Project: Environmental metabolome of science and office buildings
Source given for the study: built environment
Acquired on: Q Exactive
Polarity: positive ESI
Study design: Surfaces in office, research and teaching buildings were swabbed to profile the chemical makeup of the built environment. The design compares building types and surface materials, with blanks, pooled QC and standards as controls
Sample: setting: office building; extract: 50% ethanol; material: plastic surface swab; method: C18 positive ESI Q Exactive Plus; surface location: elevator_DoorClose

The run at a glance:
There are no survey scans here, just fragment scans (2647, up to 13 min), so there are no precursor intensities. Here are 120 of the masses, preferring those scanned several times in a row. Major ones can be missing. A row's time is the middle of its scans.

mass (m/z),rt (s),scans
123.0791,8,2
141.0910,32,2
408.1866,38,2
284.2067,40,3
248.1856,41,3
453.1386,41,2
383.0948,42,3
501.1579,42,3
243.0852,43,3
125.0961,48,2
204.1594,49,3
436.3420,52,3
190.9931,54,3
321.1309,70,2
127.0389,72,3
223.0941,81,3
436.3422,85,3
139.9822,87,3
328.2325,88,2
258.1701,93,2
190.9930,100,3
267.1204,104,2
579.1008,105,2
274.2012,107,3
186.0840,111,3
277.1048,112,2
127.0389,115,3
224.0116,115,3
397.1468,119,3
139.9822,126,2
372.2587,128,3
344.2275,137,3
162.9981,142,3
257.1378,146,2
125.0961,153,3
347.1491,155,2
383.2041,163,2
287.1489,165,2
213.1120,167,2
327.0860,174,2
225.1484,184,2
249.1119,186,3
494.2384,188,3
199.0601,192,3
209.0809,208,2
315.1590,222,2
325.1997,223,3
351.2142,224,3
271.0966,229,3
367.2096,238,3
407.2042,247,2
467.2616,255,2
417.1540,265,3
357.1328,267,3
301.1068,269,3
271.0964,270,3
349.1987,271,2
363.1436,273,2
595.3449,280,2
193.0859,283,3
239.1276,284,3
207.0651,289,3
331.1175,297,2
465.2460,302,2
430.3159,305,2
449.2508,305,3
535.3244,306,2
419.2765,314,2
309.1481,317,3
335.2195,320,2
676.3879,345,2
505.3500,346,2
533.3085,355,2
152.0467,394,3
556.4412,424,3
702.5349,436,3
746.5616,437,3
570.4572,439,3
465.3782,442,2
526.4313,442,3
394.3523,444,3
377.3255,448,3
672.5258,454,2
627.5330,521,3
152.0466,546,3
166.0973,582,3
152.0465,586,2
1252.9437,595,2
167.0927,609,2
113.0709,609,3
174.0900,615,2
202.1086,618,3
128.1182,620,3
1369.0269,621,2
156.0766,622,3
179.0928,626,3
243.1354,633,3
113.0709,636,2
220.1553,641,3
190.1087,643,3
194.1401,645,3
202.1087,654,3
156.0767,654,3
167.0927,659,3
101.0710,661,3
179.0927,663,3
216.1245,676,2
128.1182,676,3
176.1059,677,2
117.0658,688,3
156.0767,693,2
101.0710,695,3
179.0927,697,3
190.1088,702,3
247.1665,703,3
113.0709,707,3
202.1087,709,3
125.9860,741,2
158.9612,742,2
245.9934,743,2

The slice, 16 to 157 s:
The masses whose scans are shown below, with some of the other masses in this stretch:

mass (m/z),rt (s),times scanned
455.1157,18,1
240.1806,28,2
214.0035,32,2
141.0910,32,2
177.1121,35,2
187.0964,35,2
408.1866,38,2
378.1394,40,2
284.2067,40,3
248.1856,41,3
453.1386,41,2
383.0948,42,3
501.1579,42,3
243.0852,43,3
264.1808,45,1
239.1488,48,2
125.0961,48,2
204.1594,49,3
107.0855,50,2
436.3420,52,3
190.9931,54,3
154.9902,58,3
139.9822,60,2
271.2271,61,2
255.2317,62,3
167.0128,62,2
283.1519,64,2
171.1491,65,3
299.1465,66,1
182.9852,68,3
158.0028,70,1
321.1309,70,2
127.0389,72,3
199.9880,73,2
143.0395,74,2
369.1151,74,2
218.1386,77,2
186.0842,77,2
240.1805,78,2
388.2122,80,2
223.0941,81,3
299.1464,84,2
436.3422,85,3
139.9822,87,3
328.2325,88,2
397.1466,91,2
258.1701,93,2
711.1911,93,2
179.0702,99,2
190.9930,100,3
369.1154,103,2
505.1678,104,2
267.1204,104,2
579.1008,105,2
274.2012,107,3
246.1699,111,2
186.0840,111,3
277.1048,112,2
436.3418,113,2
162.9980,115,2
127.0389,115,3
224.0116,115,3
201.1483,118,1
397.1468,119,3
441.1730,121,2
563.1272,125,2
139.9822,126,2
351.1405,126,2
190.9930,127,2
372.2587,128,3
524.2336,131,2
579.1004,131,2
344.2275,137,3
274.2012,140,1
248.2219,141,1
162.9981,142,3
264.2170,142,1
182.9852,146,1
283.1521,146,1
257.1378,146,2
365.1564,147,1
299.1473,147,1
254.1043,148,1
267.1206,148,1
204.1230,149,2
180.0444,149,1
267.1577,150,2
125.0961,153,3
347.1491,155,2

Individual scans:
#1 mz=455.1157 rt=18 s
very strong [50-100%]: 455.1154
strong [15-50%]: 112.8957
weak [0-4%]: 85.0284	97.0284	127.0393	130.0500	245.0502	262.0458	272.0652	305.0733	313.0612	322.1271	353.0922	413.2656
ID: Small ions: 130.0500 C5H8NO3+, 127.0393 C6H7O3+, 97.0284 C5H5O2+, 85.0284 C4H5O2+.

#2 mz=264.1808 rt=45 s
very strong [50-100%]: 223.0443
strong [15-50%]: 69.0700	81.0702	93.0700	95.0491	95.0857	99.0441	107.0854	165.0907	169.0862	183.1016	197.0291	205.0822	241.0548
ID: C12H26NO5+; most likely C12H22O5 as [M+NH4]+. No structure assigned. This scan alone may not settle the call.
Fragment ions: 183.1016: C10H15O3+ | 169.0862: C9H13O3+ | 165.0907: C10H13O2+ | 107.0854: C8H11+ | 99.0441: C5H7O2+ | 95.0857: C7H11+ | 95.0491: C6H7O+ | 93.0700: C7H9+ | 81.0702: C6H9+ | 69.0700: C5H9+

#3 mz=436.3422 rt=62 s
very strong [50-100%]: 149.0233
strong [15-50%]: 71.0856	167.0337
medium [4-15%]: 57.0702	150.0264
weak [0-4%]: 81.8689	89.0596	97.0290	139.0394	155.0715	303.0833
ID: C26H46NO4+; most likely C26H42O4 as [M+NH4]+. No structure assigned. Likely class: Benzene and substituted derivatives.
Candidates for C26H42O4 [M+NH4]+, with the chance of each: Dinonyl phthalate, CCCCCCCCCOC(=O)c1ccccc1C(=O)OCCCCCCCCC: 11% | Octyl decyl phthalate, CCCCCCCCCCOC(=O)c1ccccc1C(=O)OCCCCCCCC: 5% | 1-O-heptyl 2-O-undecyl benzene-1,2-dicarboxylate, CCCCCCCCCCCOC(=O)c1ccccc1C(=O)OCCCCCCC: 4% | bis(2-ethylheptyl) benzene-1,2-dicarboxylate, CCCCCC(CC)COC(=O)c1ccccc1C(=O)OCC(CC)CCCCC: 3% | none of these: 77%
Fragment ions: 167.0337: C8H7O4+ | 149.0233: C8H5O3+ | 71.0856: C5H11+ | 57.0702: C4H9+

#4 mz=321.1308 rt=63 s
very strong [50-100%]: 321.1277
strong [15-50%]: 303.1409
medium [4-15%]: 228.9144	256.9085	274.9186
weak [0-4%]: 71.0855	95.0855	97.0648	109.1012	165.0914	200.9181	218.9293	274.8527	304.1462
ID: Small ions: 165.0914 C10H13O2+, 109.1012 C8H13+, 97.0648 C6H9O+, 95.0855 C7H11+, 71.0855 C5H11+.

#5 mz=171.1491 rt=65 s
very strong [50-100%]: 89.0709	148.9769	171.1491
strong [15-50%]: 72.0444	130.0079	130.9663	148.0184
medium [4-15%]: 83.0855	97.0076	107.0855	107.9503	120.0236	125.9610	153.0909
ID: Best ion formula, uncertain: C9H19N2O+. This scan alone may not settle the call. Some main peaks are unassigned, so the spectrum may be mixed.

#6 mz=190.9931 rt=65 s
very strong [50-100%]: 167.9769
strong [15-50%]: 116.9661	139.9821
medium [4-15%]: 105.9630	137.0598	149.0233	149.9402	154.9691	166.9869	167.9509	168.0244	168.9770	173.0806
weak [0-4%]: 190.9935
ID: Likely inorganic or metal-containing ion.

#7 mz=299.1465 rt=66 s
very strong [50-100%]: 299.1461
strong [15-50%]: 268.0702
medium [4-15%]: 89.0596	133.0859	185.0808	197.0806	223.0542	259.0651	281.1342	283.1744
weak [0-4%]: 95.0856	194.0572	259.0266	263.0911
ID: Best ion formula, uncertain: C13H24NaO6+.

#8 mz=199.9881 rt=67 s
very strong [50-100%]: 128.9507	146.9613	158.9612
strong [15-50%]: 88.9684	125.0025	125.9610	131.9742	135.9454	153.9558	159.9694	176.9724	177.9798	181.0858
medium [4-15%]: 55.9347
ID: Likely inorganic or metal-containing ion.

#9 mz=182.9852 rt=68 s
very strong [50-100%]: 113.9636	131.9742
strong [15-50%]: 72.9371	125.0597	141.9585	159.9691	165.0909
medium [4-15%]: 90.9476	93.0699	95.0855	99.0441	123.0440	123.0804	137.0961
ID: Reads as iron adduct ion (FeC5H7N2O2+). This scan alone may not settle the call.

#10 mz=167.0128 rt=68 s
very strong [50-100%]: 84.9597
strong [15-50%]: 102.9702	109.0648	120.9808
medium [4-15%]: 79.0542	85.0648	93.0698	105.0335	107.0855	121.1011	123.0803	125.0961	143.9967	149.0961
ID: Likely inorganic or metal-containing ion.

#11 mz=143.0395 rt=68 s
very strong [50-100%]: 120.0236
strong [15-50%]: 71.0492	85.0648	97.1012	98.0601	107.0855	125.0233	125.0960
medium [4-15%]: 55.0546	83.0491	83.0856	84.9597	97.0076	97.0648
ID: Small ions: 98.0601 C5H8NO+, 97.0648 C6H9O+, 83.0491 C5H7O+, 71.0492 C4H7O+.

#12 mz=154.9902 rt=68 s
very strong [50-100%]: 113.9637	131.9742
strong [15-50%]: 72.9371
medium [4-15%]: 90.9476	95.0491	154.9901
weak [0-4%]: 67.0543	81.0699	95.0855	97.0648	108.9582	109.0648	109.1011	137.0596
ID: Likely inorganic or metal-containing ion.

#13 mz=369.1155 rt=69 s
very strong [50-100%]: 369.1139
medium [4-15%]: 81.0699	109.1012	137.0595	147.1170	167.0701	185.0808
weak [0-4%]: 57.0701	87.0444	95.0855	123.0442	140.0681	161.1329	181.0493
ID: Best ion formula, uncertain: C15H22NaO9+. This scan alone may not settle the call.
Candidates for C15H22O9 [M+Na]+, with the chance of each: aucubin, OCC1=CC(O)C2C=COC(OC3OC(CO)C(O)C(O)C3O)C12: 25% | none of these: 75%
Fragment ions: 369.1139: C15H22NaO9+ (precursor) | 185.0808: C9H13O4+ | 181.0493: C9H9O4+ | 167.0701: C9H11O3+ | 161.1329: C12H17+ | 147.1170: C11H15+ | 137.0595: C8H9O2+ | 123.0442: C7H7O2+ | 109.1012: C8H13+ | 95.0855: C7H11+ | 87.0444: C4H7O2+ | 81.0699: C6H9+ | 57.0701: C4H9+

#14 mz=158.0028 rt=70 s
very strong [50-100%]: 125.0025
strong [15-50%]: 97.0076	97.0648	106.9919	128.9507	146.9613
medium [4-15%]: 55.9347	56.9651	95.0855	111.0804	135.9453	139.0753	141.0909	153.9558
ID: Not annotated.

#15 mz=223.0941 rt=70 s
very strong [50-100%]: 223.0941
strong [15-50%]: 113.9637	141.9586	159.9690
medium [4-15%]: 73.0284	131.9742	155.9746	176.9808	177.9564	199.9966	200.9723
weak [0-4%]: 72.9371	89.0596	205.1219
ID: Best ion formula, uncertain: C10H16NaO4+. Another ion of the same compound would help confirm this.

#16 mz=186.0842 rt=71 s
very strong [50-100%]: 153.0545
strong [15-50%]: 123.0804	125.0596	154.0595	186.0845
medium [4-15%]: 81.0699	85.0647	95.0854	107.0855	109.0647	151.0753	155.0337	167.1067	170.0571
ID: C9H13O4+; most likely C9H12O4 as [M+H]+. No structure assigned. What was isolated is the M+1 isotope of that ion.

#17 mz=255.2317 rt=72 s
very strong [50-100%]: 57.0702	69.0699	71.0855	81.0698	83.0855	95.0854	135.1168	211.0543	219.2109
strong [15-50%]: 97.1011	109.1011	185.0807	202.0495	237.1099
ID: Ion formula C16H31O2+; adduct and structure open. Likely class: Fatty Acyls.
Fragment ions: 219.2109: C16H27+ | 135.1168: C10H15+ | 109.1011: C8H13+ | 97.1011: C7H13+ | 95.0854: C7H11+ | 83.0855: C6H11+ | 81.0698: C6H9+ | 71.0855: C5H11+ | 69.0699: C5H9+ | 57.0702: C4H9+

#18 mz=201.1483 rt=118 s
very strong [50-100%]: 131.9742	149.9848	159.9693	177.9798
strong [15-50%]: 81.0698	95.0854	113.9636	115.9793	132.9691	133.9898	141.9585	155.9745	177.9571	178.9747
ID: C11H21O3+; most likely C11H20O3 as [M+H]+. No structure assigned. Some main peaks are unassigned, so the spectrum may be mixed.

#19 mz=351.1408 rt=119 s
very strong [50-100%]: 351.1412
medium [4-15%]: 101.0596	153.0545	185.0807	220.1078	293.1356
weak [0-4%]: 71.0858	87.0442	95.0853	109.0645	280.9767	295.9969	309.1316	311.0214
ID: Best ion formula, uncertain: C16H24NaO7+. This scan alone may not settle the call.
Fragment ions: 351.1412: C16H24NaO7+ (precursor) | 309.1316: C14H22NaO6+ | 293.1356: C14H22NaO5+ | 185.0807: C9H13O4+ | 153.0545: C8H9O3+ | 109.0645: C7H9O+ | 101.0596: C5H9O2+ | 95.0853: C7H11+ | 87.0442: C4H7O2+ | 71.0858: C5H11+

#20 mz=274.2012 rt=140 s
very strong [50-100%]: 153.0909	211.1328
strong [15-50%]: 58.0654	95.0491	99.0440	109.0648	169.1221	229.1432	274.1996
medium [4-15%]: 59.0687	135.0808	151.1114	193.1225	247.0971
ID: Best ion formula, uncertain: C14H28NO4+.
Fragment ions: 274.1996: C14H28NO4+ (precursor) | 229.1432: C12H21O4+ | 211.1328: C12H19O3+ | 193.1225: C12H17O2+ | 169.1221: C10H17O2+ | 135.0808: C9H11O+ | 109.0648: C7H9O+ | 99.0440: C5H7O2+ | 95.0491: C6H7O+

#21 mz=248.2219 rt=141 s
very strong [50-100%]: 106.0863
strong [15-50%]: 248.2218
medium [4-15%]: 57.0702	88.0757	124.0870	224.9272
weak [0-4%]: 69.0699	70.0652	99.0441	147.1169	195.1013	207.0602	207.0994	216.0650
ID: C13H30NO3+; most likely C13H29NO3 as [M+H]+. No structure assigned. Likely class: Organonitrogen compounds.
Fragment ions: 248.2218: C13H30NO3+ (precursor) | 106.0863: C4H12NO2+ | 88.0757: C4H10NO+ | 57.0702: C4H9+

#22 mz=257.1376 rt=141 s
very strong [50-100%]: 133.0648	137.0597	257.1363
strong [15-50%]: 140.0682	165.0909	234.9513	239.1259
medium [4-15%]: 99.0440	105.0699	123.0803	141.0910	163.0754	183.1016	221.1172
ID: Candidate ion formulas, none certain: C13H21O5+, score 0.85. If right, neutral C13H20O5, [M+H]+. Assuming C13H21O5+: assigned ions: 221.1172 C13H17O3+, 183.1016 C10H15O3+, 165.0909 C10H13O2+, 163.0754 C10H11O2+, 141.0910 C8H13O2+, 137.0597 C8H9O2+, 133.0648 C9H9O+, 123.0803 C8H11O+, 105.0699 C8H9+, 99.0440 C5H7O2+. Mass differences fit H2O to 239.1259, 2 H2O to 221.1172.

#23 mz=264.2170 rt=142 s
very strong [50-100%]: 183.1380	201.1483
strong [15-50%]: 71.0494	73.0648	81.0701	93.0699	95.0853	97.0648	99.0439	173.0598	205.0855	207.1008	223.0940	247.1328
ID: C13H30NO4+; most likely C13H26O4 as [M+NH4]+. No structure assigned.
Fragment ions: 201.1483: C11H21O3+ | 183.1380: C11H19O2+ | 99.0439: C5H7O2+ | 97.0648: C6H9O+ | 95.0853: C7H11+ | 93.0699: C7H9+ | 81.0701: C6H9+ | 73.0648: C4H9O+ | 71.0494: C4H7O+

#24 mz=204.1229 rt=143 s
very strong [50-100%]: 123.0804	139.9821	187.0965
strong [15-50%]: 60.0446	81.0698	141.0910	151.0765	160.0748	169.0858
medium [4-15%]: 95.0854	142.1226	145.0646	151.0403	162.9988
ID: C9H18NO4+; most likely C9H14O4 as [M+NH4]+. No structure assigned.
Fragment ions: 187.0965: C9H15O4+ | 169.0858: C9H13O3+ | 141.0910: C8H13O2+ | 123.0804: C8H11O+ | 95.0854: C7H11+ | 81.0698: C6H9+

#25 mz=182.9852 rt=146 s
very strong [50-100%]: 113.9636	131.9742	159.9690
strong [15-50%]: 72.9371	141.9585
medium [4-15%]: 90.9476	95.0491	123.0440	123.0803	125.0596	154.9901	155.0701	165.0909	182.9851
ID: Reads as iron adduct ion (FeC5H7N2O2+). This scan alone may not settle the call.

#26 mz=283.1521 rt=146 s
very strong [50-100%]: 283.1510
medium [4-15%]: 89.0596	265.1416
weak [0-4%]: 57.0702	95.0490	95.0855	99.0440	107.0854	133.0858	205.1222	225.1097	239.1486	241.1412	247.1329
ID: Best ion formula, uncertain: C13H24NaO5+. This scan alone may not settle the call.
Fragment ions: 283.1510: C13H24NaO5+ (precursor) | 265.1416: C13H22NaO4+ | 241.1412: C11H22NaO4+ | 225.1097: C10H18NaO4+ | 205.1222: C13H17O2+ | 133.0858: C6H13O3+ | 107.0854: C8H11+ | 99.0440: C5H7O2+ | 95.0855: C7H11+ | 95.0490: C6H7O+ | 89.0596: C4H9O2+ | 57.0702: C4H9+

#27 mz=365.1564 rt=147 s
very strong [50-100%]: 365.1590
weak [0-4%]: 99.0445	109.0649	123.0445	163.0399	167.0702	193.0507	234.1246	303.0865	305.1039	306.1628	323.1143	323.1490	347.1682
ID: Best ion formula, uncertain: C17H26NaO7+. This scan alone may not settle the call.
Fragment ions: 365.1590: C17H26NaO7+ (precursor) | 323.1490: C17H23O6+ | 234.1246: C14H18O3+• | 167.0702: C9H11O3+ | 163.0399: C9H7O3+ | 123.0445: C7H7O2+ | 109.0649: C7H9O+ | 99.0445: C5H7O2+

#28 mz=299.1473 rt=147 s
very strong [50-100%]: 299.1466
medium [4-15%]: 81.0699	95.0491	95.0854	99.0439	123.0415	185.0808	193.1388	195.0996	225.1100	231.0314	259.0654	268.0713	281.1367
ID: Mass differences fit H2O to 281.1367. Small ions: 99.0439 C5H7O2+, 95.0854 C7H11+, 95.0491 C6H7O+, 81.0699 C6H9+.

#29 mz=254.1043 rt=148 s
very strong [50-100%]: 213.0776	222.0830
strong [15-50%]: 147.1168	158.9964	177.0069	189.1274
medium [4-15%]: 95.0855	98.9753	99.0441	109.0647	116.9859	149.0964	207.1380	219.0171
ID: Reads as calcium adduct ion (CaC9H21NO3Na+).

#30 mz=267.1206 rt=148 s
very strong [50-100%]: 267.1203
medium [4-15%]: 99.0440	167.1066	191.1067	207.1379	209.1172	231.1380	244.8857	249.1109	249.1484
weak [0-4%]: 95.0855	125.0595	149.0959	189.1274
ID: C12H20NaO5+; most likely C12H20O5 as [M+Na]+. No structure assigned.
Fragment ions: 267.1203: C12H20NaO5+ (precursor) | 209.1172: C12H17O3+ | 191.1067: C12H15O2+ | 167.1066: C10H15O2+ | 149.0959: C10H13O+ | 125.0595: C7H9O2+ | 99.0440: C5H7O2+ | 95.0855: C7H11+

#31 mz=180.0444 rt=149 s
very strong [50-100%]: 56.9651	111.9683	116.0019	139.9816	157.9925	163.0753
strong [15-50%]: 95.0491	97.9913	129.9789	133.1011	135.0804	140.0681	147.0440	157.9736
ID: Unassigned.

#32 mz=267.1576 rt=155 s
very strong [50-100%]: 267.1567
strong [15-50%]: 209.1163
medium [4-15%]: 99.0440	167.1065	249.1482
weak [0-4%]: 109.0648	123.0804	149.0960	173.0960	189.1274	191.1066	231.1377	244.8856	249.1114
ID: Best ion formula, uncertain: C13H24NaO4+. This spectrum alone may not be enough to confirm it.

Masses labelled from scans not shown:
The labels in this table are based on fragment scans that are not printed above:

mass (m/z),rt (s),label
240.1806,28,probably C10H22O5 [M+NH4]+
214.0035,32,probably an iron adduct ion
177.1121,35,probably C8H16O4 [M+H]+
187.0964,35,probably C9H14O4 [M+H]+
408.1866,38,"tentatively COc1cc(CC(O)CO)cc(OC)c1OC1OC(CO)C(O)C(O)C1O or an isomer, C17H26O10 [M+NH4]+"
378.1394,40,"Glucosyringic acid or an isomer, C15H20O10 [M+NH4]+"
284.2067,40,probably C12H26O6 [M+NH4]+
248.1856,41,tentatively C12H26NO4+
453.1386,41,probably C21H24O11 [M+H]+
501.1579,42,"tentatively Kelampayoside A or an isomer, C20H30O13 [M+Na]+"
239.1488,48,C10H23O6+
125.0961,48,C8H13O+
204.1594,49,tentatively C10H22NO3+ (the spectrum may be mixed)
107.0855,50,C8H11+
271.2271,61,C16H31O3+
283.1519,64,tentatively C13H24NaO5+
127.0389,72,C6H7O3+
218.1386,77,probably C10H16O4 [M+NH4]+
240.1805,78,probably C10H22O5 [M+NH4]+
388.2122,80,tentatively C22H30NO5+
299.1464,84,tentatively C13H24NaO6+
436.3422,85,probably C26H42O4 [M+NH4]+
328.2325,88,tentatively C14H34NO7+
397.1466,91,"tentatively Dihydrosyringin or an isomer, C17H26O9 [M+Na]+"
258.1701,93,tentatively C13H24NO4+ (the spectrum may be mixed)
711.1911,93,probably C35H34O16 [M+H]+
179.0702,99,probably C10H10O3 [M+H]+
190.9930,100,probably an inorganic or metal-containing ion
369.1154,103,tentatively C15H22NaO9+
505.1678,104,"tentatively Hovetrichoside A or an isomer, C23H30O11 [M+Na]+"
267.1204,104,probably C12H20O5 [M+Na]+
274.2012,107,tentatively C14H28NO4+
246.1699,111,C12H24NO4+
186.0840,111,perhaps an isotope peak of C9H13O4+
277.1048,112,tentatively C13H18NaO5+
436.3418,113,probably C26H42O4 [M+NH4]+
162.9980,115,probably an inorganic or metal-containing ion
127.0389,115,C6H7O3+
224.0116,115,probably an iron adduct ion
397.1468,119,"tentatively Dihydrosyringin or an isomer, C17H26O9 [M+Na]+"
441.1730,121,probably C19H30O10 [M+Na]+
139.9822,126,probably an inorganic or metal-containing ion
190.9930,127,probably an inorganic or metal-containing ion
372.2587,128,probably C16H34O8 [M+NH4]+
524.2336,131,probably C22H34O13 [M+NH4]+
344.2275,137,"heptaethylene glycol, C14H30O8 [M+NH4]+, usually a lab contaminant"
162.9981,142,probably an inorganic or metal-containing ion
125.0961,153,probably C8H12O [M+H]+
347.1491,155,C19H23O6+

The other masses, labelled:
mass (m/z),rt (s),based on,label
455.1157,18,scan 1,unassigned
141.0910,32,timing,probably [M+H-2H2O]+ of the molecule that gives 177.1121 (C8H16O4)
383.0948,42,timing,probably [M+Na]+ of the molecule that gives 378.1394 (Glucosyringic acid or an isomer)
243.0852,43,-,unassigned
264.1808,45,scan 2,probably C12H22O5 [M+NH4]+
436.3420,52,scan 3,probably C26H42O4 [M+NH4]+
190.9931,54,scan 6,probably an inorganic or metal-containing ion
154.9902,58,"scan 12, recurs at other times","probably an inorganic or metal-containing ion (perhaps background, or a peak's tail)"
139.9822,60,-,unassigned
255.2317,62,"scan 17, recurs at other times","C16H31O2+ (perhaps background, or a peak's tail)"
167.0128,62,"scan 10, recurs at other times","probably an inorganic or metal-containing ion (perhaps background, or a peak's tail)"
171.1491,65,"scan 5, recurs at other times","tentatively C9H19N2O+ (the spectrum may be mixed) (perhaps background, or a peak's tail)"
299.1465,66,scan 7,tentatively C13H24NaO6+
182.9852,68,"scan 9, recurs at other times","probably an iron adduct ion (perhaps background, or a peak's tail)"
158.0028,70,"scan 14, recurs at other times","unassigned (perhaps background, or a peak's tail)"
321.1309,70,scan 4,unassigned
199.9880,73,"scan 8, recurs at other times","probably an inorganic or metal-containing ion (perhaps background, or a peak's tail)"
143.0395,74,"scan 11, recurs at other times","unassigned (perhaps background, or a peak's tail)"
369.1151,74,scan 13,tentatively C15H22NaO9+
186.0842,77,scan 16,perhaps an isotope peak of C9H13O4+
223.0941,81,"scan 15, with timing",probably [M+Na]+ of the molecule that gives 218.1386 (C10H16O4)
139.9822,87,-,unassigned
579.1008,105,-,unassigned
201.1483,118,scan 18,probably C11H20O3 [M+H]+ (the spectrum may be mixed)
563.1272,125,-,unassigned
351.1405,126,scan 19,tentatively C16H24NaO7+
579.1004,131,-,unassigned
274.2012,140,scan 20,tentatively C14H28NO4+
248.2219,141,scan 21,probably C13H29NO3 [M+H]+
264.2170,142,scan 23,probably C13H26O4 [M+NH4]+
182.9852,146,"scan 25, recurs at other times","probably an iron adduct ion (perhaps background, or a peak's tail)"
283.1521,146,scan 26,tentatively C13H24NaO5+
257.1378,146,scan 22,unassigned
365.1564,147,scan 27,tentatively C17H26NaO7+
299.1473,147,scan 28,unassigned
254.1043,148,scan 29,probably a calcium adduct ion
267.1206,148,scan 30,probably C12H20O5 [M+Na]+
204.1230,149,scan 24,probably C9H14O4 [M+NH4]+
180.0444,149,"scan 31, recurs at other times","unassigned (perhaps background, or a peak's tail)"
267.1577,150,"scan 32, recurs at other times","tentatively C13H24NaO4+ (perhaps background, or a peak's tail)"

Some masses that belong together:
- At 35 s, 2 masses probably come from one molecule, C8H16O4: 177.1121 [M+H]+ and 141.0910 [M+H-2H2O]+.
- At 40 s, 2 masses probably come from one molecule, Glucosyringic acid or an isomer (C15H20O10): 378.1394 [M+NH4]+ and 383.0948 [M+Na]+.
- At 77 s, 2 masses probably come from one molecule, C10H16O4: 218.1386 [M+NH4]+ and 223.0941 [M+Na]+.